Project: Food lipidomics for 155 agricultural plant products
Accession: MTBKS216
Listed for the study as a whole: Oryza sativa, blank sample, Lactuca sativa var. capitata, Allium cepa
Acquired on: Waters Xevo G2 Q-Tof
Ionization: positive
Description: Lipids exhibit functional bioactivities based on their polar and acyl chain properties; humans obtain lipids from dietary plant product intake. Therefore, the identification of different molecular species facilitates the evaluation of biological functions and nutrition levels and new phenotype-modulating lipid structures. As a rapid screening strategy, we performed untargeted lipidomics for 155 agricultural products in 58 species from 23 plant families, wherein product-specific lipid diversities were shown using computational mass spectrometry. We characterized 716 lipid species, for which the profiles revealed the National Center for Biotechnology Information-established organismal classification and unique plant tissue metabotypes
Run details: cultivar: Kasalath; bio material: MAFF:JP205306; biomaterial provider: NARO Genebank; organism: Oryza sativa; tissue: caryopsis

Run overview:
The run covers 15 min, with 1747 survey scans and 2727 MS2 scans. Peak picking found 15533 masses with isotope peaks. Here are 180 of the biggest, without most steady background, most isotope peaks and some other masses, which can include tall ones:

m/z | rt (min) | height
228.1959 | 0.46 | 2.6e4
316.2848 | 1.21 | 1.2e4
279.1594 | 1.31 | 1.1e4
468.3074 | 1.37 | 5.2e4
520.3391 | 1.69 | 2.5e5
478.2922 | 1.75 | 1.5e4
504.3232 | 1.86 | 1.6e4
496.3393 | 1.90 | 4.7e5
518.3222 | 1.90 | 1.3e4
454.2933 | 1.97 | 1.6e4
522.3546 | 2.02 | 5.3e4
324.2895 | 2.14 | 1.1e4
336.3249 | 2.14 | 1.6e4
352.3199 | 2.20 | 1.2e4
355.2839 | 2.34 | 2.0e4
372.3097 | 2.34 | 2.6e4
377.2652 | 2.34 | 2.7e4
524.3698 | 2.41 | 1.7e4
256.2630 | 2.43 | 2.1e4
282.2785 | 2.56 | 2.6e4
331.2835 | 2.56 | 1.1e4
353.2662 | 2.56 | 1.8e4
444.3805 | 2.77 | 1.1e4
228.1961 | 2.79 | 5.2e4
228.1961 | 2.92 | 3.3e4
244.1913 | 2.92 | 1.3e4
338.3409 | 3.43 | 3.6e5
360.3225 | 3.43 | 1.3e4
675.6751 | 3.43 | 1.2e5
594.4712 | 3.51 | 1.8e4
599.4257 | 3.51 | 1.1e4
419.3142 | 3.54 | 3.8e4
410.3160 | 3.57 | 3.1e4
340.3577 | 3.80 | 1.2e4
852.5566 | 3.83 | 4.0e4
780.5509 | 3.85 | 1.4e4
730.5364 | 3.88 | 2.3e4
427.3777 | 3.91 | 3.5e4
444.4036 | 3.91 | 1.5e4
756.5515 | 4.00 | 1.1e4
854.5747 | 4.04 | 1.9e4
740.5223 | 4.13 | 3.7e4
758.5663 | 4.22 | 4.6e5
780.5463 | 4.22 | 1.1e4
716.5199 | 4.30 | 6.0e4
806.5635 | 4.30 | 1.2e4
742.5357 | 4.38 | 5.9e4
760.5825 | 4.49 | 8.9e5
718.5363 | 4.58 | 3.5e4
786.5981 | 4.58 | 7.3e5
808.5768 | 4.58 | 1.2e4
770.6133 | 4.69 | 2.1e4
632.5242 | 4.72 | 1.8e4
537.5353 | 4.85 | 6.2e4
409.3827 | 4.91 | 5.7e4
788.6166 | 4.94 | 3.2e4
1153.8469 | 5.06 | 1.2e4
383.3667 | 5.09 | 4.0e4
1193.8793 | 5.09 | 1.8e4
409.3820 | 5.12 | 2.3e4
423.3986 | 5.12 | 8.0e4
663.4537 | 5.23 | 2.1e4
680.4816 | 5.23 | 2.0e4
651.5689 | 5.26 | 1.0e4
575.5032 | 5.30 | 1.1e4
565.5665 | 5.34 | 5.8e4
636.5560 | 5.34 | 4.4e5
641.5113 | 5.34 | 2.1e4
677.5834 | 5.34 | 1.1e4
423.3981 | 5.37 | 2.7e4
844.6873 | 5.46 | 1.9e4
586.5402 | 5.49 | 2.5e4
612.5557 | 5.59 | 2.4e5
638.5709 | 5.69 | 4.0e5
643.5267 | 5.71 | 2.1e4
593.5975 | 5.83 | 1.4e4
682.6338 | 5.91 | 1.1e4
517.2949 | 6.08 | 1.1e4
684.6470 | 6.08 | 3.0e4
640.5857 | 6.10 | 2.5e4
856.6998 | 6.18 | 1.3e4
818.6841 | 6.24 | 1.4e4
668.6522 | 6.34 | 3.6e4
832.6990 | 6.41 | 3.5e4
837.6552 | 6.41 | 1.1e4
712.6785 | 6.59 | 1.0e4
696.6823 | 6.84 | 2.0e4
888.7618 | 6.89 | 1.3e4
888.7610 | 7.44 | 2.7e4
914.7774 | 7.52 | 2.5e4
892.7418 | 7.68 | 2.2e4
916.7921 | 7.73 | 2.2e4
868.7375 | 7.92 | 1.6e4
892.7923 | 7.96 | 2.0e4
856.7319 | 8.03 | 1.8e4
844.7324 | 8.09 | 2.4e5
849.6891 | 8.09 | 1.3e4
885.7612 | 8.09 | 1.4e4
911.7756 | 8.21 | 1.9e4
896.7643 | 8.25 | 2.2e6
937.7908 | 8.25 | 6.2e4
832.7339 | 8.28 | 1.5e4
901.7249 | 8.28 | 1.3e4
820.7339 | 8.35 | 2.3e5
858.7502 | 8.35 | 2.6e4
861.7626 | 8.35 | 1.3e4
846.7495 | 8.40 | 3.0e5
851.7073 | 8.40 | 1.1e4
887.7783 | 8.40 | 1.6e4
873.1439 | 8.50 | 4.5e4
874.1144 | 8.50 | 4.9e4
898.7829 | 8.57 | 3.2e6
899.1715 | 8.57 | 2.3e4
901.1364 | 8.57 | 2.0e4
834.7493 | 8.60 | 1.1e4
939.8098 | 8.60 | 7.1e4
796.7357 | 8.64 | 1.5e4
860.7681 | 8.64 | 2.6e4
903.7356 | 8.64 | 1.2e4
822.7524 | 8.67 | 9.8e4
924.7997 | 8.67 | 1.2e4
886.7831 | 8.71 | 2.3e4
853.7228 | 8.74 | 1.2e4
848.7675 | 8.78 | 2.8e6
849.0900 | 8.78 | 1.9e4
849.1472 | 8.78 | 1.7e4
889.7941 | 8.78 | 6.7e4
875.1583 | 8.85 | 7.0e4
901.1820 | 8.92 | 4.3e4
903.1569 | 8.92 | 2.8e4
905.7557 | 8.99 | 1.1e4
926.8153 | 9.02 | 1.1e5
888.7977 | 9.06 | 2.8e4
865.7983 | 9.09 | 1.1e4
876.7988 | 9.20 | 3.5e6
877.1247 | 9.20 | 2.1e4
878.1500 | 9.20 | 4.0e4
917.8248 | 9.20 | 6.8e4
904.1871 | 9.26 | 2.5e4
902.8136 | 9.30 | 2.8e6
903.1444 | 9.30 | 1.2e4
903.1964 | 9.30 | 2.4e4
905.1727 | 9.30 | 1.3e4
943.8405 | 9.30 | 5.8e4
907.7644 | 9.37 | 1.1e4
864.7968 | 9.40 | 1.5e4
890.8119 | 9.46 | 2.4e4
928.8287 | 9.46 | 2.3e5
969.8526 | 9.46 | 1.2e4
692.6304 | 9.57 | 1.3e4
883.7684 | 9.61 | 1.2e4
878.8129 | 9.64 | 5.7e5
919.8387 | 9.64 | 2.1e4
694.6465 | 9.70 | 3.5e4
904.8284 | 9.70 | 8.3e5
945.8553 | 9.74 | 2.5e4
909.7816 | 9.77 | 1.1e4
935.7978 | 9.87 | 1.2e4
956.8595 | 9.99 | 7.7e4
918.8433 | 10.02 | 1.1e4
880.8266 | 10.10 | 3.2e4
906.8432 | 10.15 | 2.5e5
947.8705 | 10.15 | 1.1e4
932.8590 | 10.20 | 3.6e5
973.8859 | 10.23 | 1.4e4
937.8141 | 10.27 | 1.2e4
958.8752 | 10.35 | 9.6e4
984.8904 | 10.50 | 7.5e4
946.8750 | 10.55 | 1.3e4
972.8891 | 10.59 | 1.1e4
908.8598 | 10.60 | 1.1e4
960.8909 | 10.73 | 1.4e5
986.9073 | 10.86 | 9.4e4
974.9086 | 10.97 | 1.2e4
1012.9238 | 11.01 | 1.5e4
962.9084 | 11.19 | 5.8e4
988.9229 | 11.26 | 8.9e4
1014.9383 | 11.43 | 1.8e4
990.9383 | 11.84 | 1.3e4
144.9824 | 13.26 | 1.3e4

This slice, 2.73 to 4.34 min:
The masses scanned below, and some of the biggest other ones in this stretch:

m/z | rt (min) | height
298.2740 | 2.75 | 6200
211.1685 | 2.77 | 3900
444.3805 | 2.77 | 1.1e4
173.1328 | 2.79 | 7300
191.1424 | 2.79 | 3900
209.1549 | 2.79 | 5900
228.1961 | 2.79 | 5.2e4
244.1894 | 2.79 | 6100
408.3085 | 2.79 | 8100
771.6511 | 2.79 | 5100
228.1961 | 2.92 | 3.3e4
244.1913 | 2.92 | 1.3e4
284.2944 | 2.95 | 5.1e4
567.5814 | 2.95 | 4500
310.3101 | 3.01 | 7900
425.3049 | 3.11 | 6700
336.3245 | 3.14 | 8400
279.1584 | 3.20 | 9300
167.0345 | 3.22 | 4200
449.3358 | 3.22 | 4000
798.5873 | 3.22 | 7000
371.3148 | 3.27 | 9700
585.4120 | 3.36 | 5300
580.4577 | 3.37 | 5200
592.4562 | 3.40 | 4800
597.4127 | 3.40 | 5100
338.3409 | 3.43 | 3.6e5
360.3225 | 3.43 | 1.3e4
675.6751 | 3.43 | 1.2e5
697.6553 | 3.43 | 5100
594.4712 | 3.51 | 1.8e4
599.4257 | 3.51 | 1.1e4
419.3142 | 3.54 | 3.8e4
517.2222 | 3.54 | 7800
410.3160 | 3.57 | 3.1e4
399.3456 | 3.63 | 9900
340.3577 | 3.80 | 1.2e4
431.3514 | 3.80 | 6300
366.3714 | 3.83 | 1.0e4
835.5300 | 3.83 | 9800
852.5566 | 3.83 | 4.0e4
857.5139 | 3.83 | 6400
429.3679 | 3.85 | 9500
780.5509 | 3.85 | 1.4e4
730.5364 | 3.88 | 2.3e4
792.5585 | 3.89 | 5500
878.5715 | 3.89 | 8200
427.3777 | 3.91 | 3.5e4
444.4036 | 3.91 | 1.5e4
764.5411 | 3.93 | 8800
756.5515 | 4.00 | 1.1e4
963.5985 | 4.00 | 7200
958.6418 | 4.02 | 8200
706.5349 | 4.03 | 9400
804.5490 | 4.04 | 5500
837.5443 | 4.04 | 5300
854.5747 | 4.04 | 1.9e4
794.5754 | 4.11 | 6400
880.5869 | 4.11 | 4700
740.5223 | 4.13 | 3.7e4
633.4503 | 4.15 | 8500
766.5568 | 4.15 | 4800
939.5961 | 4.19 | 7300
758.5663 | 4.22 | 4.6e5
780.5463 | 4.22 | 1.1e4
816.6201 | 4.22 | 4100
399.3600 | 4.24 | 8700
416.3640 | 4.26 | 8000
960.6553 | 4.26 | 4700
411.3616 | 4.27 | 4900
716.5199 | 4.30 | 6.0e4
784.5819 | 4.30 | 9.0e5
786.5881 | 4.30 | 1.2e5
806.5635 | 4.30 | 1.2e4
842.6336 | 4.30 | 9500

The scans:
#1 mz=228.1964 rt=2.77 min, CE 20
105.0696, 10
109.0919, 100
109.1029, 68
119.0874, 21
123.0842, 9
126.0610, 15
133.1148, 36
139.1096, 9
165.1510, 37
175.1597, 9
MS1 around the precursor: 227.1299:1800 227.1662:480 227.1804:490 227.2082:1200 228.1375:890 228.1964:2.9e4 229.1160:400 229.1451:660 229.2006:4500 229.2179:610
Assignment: Ion formula C13H26NO2+; adduct and structure open. This scan alone may not settle the call. Some main peaks are unassigned, so the spectrum may be mixed.

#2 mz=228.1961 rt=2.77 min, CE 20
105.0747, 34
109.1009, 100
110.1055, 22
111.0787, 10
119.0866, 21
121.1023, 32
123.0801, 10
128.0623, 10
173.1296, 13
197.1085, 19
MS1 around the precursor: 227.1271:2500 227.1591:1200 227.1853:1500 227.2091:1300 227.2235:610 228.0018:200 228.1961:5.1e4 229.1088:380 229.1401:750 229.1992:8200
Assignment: Ion formula probably C13H26NO2+.
Peaks:
123.0801 C8H11O+
121.1023 C9H13+
119.0866 C9H11+
109.1009 C8H13+

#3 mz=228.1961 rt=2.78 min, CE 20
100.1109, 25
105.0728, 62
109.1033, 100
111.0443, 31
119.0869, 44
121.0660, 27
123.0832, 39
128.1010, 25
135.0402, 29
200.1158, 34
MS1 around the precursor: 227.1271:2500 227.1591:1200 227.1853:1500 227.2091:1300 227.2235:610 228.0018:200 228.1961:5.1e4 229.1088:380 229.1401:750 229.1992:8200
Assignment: Ion formula C13H26NO2+; adduct and structure open. This scan alone may not settle the call. Some main peaks are unassigned, so the spectrum may be mixed.

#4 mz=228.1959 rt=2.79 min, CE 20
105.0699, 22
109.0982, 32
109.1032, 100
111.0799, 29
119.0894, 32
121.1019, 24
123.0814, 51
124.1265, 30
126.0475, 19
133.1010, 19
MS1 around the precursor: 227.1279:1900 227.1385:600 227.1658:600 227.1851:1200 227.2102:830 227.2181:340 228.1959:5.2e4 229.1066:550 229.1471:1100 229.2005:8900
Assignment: Ion formula C13H26NO2+; adduct and structure open. This scan alone may not settle the call. Some main peaks are unassigned, so the spectrum may be mixed.

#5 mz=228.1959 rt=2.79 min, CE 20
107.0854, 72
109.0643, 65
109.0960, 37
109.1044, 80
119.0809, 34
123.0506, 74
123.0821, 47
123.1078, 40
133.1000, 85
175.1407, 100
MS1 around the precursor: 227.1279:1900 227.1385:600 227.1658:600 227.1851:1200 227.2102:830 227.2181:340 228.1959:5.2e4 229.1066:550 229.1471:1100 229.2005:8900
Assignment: Ion formula probably C13H26NO2+. This scan alone may not settle the call. Some main peaks are unassigned, so the spectrum may be mixed.

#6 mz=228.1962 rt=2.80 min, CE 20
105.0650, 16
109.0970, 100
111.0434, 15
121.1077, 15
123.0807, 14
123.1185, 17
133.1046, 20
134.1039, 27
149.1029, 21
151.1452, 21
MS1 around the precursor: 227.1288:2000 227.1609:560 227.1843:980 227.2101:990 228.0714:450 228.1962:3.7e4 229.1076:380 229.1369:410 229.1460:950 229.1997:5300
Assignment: Ion formula C13H26NO2+; adduct and structure open. This scan alone may not settle the call. Some main peaks are unassigned, so the spectrum may be mixed.

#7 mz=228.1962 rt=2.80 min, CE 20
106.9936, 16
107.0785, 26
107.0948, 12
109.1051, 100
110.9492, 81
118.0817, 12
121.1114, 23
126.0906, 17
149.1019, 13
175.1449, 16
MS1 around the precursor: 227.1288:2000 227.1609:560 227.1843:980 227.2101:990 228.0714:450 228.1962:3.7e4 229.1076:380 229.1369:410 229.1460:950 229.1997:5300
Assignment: Ion formula C13H26NO2+; adduct and structure open. This scan alone may not settle the call. Some main peaks are unassigned, so the spectrum may be mixed.

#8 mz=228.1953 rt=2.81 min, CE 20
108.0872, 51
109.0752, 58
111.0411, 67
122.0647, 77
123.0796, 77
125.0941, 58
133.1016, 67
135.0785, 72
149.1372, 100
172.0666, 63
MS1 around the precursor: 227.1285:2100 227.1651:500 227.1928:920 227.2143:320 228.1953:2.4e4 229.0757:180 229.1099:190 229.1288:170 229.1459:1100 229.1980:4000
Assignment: Ion formula probably C13H26NO2+. Some main peaks are unassigned, so the spectrum may be mixed.

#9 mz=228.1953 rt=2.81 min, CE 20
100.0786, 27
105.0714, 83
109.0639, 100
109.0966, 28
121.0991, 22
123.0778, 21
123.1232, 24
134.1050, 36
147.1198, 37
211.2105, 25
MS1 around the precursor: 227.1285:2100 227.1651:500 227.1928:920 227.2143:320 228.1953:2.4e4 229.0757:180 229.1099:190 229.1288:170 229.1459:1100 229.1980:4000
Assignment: Ion formula probably C13H26NO2+. Some main peaks are unassigned, so the spectrum may be mixed.

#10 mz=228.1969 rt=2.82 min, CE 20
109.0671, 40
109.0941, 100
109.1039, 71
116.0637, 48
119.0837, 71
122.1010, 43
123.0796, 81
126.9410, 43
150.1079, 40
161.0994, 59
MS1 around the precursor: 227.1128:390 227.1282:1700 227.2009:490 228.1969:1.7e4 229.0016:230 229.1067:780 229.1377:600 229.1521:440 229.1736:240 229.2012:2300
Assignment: Ion formula probably C13H26NO2+. This scan alone may not settle the call. Some main peaks are unassigned, so the spectrum may be mixed.

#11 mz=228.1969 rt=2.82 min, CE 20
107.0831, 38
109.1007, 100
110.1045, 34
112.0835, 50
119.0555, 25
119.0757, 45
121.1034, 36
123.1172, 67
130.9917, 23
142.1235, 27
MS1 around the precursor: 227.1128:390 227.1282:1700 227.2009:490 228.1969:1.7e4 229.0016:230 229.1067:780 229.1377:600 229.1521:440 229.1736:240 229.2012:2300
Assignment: Ion formula C13H26NO2+; adduct and structure open. This scan alone may not settle the call. Some main peaks are unassigned, so the spectrum may be mixed.

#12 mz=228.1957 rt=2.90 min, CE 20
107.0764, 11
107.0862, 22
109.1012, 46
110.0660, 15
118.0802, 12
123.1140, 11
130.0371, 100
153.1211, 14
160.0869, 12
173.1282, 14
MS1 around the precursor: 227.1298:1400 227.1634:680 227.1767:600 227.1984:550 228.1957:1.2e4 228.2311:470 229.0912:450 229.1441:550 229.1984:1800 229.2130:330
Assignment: Ion formula probably C13H26NO2+. This scan alone may not settle the call. Some main peaks are unassigned, so the spectrum may be mixed.

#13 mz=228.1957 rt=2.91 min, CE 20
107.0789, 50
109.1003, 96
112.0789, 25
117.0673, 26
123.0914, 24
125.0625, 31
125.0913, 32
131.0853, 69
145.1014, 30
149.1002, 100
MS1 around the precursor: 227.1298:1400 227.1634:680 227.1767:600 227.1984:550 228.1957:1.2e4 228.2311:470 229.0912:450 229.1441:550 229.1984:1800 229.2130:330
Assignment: Ion formula probably C13H26NO2+. Some main peaks are unassigned, so the spectrum may be mixed.

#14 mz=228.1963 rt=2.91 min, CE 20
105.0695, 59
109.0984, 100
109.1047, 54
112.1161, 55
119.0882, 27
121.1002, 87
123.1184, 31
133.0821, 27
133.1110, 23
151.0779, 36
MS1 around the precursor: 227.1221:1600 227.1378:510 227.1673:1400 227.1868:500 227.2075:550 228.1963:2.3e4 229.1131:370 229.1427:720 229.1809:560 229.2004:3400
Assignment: Ion formula probably C13H26NO2+. This scan alone may not settle the call. Some main peaks are unassigned, so the spectrum may be mixed.

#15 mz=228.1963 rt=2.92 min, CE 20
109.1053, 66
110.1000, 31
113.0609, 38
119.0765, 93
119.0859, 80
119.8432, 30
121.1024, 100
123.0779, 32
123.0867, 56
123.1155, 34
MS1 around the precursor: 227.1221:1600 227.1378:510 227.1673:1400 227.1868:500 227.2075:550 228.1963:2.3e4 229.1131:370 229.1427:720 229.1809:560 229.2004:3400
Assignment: Ion formula probably C13H26NO2+. Some main peaks are unassigned, so the spectrum may be mixed.

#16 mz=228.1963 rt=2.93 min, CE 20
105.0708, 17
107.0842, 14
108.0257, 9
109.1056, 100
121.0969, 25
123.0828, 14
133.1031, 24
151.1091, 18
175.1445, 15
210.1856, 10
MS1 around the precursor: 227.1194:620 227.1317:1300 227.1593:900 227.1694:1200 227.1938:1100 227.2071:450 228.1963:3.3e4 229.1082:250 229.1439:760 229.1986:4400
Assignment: Ion formula probably C13H26NO2+. This scan alone may not settle the call. Some main peaks are unassigned, so the spectrum may be mixed.

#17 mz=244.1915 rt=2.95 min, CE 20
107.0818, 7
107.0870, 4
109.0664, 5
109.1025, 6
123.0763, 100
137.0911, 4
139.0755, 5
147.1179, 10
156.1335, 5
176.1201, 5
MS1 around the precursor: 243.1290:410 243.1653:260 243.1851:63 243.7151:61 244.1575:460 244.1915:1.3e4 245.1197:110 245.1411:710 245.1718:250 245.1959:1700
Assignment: Ion formula probably C13H26NO3+. This scan alone may not settle the call. Some main peaks are unassigned, so the spectrum may be mixed.

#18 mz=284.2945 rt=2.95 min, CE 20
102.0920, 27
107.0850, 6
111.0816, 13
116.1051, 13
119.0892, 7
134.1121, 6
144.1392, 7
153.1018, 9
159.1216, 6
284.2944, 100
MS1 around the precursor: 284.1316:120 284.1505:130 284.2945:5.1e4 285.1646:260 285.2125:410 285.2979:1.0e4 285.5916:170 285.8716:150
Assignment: Ion formula C18H38NO+; adduct and structure open.

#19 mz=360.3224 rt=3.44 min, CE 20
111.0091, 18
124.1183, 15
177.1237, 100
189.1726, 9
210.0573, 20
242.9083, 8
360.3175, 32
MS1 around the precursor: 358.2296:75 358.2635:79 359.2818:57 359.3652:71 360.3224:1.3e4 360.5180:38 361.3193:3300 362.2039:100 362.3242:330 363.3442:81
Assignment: Ion formula C22H43NNaO+; adduct and structure open. This ion alone may not settle the call.
Peaks:
177.1237 C10H18NaO+

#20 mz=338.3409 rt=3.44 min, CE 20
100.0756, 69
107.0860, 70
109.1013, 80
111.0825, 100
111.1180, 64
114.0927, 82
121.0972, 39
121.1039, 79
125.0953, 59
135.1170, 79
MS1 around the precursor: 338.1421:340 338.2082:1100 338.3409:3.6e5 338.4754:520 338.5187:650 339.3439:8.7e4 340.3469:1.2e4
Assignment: Appears at about the same time as scan 19, and together they fit one molecule, C22H43NO, as [M+Na]+ there and [M+H]+ here. That would make the ion C22H44NO+.

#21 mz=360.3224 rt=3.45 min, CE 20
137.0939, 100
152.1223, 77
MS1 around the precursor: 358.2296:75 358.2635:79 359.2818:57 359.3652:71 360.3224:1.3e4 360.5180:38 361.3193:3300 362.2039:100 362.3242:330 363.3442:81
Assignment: Tentatively the lipid FA 22:1 amide (C22H43NO, [M+Na]+). This ion alone may not settle the call.
Peaks:
137.0939 C7H14NaO+

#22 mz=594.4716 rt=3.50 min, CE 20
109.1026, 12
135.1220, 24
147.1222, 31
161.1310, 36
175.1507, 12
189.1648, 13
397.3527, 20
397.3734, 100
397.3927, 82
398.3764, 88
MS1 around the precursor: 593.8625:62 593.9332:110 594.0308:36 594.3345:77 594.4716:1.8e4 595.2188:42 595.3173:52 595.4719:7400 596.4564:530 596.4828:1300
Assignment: Ion formula C35H64NO6+; adduct and structure open. Class: Steroids and steroid derivatives.
Peaks:
398.3764 C28H48N+
397.3734 C28H47N+•
189.1648 C14H21+

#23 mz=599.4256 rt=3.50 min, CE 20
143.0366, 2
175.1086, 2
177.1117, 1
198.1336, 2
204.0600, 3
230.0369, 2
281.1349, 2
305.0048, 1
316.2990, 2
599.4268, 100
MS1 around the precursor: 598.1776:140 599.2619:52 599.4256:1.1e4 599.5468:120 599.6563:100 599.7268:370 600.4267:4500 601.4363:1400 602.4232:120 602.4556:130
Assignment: [M+Na]+ of C35H60O6; a weak lead is Daucosterol, CCC(CCC(C)C1CCC2C3CC=C4CC(OC5OC(CO)C(O)C(O)C5O)CCC4(C)C3CCC12C)C(C)C or something close to it. This ion alone may not settle the call.
Peaks:
599.4268 C35H60NaO6+ (precursor)
281.1349 C13H22NaO5+
175.1086 C10H16NaO+

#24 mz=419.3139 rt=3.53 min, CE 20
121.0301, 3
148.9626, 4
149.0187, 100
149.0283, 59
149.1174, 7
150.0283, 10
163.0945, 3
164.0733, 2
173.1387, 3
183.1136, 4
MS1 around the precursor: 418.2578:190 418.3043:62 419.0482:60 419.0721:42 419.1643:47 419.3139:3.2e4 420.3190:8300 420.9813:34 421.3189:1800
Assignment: Ion formula C26H43O4+; adduct and structure open. Some main peaks are unassigned, so the spectrum may be mixed.

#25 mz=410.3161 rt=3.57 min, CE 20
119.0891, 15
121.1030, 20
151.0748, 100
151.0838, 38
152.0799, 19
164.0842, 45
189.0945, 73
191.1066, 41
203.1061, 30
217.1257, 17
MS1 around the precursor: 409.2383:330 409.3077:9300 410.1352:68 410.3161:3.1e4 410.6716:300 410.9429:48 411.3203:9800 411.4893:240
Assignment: Unassigned.

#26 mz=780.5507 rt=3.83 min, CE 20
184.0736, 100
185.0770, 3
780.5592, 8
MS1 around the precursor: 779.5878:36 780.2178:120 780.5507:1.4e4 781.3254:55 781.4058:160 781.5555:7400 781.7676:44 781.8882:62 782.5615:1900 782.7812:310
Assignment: Likely formula C44H78NO8P ([M+H]+, ion C44H79NO8P+). Class: Glycerophospholipids.
Peaks:
780.5592 C44H79NO8P+ (precursor)
184.0736 C5H15NO4P+

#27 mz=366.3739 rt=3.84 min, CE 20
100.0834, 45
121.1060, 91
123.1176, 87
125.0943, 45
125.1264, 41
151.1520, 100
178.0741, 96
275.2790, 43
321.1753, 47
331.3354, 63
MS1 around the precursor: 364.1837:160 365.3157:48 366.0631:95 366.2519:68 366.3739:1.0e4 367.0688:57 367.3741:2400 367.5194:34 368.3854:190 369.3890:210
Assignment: Low-mass fragments fit 123.1176 C9H15+.

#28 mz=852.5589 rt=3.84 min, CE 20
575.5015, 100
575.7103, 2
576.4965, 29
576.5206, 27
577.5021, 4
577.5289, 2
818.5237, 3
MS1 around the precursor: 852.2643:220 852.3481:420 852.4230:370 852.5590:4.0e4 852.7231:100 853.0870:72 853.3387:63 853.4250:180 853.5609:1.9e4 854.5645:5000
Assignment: Ion formula probably C43H83NO13P+.
Peaks:
576.5206 C33H70NO6+
576.4965 C36H66NO4+
575.5015 C37H67O4+

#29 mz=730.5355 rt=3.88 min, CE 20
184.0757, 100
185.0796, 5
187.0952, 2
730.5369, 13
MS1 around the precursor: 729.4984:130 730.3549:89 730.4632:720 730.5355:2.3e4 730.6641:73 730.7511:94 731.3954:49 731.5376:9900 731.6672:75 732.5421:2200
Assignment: Likely formula C40H76NO8P ([M+H]+, ion C40H77NO8P+). Class: Glycerophospholipids.
Peaks:
730.5369 C40H77NO8P+ (precursor)
184.0757 C12H10NO+

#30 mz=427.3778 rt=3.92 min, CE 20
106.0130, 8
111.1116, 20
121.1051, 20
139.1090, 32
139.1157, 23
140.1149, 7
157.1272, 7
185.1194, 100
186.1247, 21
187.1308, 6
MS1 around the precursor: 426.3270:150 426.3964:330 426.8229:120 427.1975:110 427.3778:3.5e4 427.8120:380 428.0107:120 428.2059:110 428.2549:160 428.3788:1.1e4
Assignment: Ion formula probably C26H51O4+. This ion alone may not settle the call. Some main peaks are unassigned, so the spectrum may be mixed.

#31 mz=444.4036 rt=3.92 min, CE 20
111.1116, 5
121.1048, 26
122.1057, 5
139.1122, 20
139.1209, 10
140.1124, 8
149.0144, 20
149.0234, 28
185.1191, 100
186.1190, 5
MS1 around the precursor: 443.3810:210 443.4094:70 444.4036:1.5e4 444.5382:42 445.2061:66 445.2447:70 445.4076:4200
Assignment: Ion formula C26H54NO4+; adduct and structure open. This scan alone may not settle the call.

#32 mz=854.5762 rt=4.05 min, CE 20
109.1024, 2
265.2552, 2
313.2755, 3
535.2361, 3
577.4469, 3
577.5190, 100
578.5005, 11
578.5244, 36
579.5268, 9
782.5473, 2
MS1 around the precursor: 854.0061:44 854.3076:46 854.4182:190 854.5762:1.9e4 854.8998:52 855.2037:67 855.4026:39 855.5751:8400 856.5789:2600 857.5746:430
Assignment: Ion formula probably C43H85NO13P+. Class: Glycerophospholipids.
Peaks:
578.5005 C32H68NO7+
577.5190 C37H69O4+

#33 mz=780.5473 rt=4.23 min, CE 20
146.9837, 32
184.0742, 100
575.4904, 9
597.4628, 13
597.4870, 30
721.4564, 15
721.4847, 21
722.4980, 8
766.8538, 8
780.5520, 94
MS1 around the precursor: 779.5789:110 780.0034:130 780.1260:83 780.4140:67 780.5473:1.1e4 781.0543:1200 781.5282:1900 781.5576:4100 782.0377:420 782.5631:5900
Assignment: Ion formula probably C42H80NNaO8P+. Class: Glycerophospholipids.
Peaks:
780.5520 C42H80NNaO8P+ (precursor)
146.9837 C4H4O4P+

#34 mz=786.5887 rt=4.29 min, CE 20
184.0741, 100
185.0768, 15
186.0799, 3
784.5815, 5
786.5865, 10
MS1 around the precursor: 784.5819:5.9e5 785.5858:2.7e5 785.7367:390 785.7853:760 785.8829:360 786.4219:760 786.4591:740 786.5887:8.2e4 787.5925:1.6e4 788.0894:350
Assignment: Probably PC 36:3, C44H82NO8P, as [M+H]+. What was isolated is the M+2 isotope of that ion.

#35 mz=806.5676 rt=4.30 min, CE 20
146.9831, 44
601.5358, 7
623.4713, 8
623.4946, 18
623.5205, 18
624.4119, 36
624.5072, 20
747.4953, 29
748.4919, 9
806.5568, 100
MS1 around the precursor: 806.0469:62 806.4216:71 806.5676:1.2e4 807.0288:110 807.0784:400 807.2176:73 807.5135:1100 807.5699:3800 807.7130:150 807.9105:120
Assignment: Probably PC 36:3, C44H82NO8P, as [M+Na]+. This ion alone may not settle the call.
Peaks:
748.4919 C40H72NNaO8P+ (loss of C4H10)
747.4953 C41H73NaO8P+ (loss of C3H9N)
146.9831 C4H4O4P+

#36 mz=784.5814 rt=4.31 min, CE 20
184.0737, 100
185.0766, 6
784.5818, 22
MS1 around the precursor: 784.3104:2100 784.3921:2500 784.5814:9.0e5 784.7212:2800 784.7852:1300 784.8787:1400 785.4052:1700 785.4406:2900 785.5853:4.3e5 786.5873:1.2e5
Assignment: Elutes with scan 35, and together they fit one molecule, C44H82NO8P, as [M+Na]+ there and [M+H]+ here. That would make the ion C44H83NO8P+.
Peaks:
784.5818 C44H83NO8P+ (precursor)
184.0737 C5H15NO4P+

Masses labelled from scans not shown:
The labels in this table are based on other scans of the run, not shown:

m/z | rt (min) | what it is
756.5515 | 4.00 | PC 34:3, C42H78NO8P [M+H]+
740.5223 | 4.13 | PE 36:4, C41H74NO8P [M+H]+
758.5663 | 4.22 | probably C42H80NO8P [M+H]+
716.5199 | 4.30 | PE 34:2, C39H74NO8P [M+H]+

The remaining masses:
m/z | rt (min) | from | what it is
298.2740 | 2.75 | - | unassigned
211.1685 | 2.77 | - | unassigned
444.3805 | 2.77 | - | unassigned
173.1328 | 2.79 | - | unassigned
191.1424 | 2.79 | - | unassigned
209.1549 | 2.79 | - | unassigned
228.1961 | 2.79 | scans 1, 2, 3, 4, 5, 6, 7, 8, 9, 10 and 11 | probably C13H26NO2+ (the spectrum may be mixed)
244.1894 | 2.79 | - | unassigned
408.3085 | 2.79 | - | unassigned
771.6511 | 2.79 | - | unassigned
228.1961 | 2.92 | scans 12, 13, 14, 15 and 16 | tentatively C13H26NO2+ (the spectrum may be mixed)
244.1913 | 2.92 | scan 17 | tentatively C13H26NO3+ (the spectrum may be mixed)
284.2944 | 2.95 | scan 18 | probably C18H38NO+
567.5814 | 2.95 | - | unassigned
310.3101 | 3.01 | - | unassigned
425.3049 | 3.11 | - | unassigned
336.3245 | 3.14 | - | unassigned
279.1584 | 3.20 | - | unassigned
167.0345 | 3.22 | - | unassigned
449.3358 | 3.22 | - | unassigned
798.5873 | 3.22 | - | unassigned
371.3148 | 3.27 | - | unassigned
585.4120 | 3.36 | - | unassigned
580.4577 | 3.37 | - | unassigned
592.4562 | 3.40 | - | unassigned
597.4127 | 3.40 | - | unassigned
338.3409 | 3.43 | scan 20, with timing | probably [M+H]+ of the molecule that gives 360.3225 (tentatively FA 22:1 amide), usually a lab contaminant
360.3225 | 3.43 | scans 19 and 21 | tentatively FA 22:1 amide, C22H43NO [M+Na]+, usually a lab contaminant
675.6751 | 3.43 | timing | probably [2M+H]+ of the molecule that gives 360.3225 (tentatively FA 22:1 amide), usually a lab contaminant
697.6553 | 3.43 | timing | probably [2M+Na]+ of the molecule that gives 360.3225 (tentatively FA 22:1 amide), usually a lab contaminant
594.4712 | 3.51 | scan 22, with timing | probably [M+NH4]+ of the molecule that gives 599.4257 (tentatively Daucosterol or an isomer)
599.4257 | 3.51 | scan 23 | tentatively Daucosterol or an isomer, C35H60O6 [M+Na]+
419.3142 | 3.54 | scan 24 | probably C26H43O4+ (the spectrum may be mixed)
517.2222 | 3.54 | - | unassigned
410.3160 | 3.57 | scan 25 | unassigned
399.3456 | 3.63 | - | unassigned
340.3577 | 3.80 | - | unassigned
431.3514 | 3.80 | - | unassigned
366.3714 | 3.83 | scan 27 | unassigned
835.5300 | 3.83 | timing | probably [M+H]+ of the molecule that gives 852.5566 (tentatively C43H79O13P)
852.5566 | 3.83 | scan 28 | tentatively C43H83NO13P+, which with 835.5300 and 857.5139 fits [M+NH4]+ of C43H79O13P
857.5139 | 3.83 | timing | probably [M+Na]+ of the molecule that gives 852.5566 (tentatively C43H79O13P)
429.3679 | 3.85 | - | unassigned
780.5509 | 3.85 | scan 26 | probably C44H78NO8P [M+H]+
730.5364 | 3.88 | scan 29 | probably C40H76NO8P [M+H]+
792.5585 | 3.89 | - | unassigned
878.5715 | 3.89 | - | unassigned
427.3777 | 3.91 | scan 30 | tentatively C26H51O4+ (the spectrum may be mixed)
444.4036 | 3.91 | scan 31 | probably C26H54NO4+
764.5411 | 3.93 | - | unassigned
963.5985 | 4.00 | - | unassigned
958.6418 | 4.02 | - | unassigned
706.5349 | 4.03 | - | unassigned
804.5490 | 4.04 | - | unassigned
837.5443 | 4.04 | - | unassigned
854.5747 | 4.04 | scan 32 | tentatively C43H85NO13P+
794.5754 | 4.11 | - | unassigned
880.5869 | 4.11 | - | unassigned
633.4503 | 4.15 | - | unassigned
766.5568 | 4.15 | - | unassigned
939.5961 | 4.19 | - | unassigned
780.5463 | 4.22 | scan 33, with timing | probably [M+Na]+ of the molecule that gives 758.5663 (C42H80NO8P)
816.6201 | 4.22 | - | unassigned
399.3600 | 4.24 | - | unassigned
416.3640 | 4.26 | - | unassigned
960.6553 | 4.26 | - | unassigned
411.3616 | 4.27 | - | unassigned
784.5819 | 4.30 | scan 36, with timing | probably [M+H]+ of the molecule that gives 806.5635 (likely PC 36:3)
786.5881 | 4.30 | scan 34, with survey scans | probably an isotope peak of 784.5819
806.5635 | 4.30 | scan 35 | likely PC 36:3, C44H82NO8P [M+Na]+
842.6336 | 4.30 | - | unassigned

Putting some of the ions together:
- At 3.43 min, 4 masses probably come from one molecule, tentatively FA 22:1 amide (C22H43NO), usually a lab contaminant: 360.3225 [M+Na]+, 338.3409 [M+H]+, 675.6751 [2M+H]+ and 697.6553 [2M+Na]+.
- At 3.51 min, 2 masses probably come from one molecule, tentatively Daucosterol or an isomer (C35H60O6): 599.4257 [M+Na]+ and 594.4712 [M+NH4]+.
- At 3.83 min, 3 masses probably come from one molecule, C43H79O13P: 852.5566 [M+NH4]+, 835.5300 [M+H]+ and 857.5139 [M+Na]+.
- At 4.22 min, 2 masses probably come from one molecule, C42H80NO8P: 758.5663 [M+H]+ and 780.5463 [M+Na]+.
- At 4.30 min, 2 masses probably come from one molecule, likely PC 36:3 (C44H82NO8P): 806.5635 [M+Na]+ and 784.5819 [M+H]+.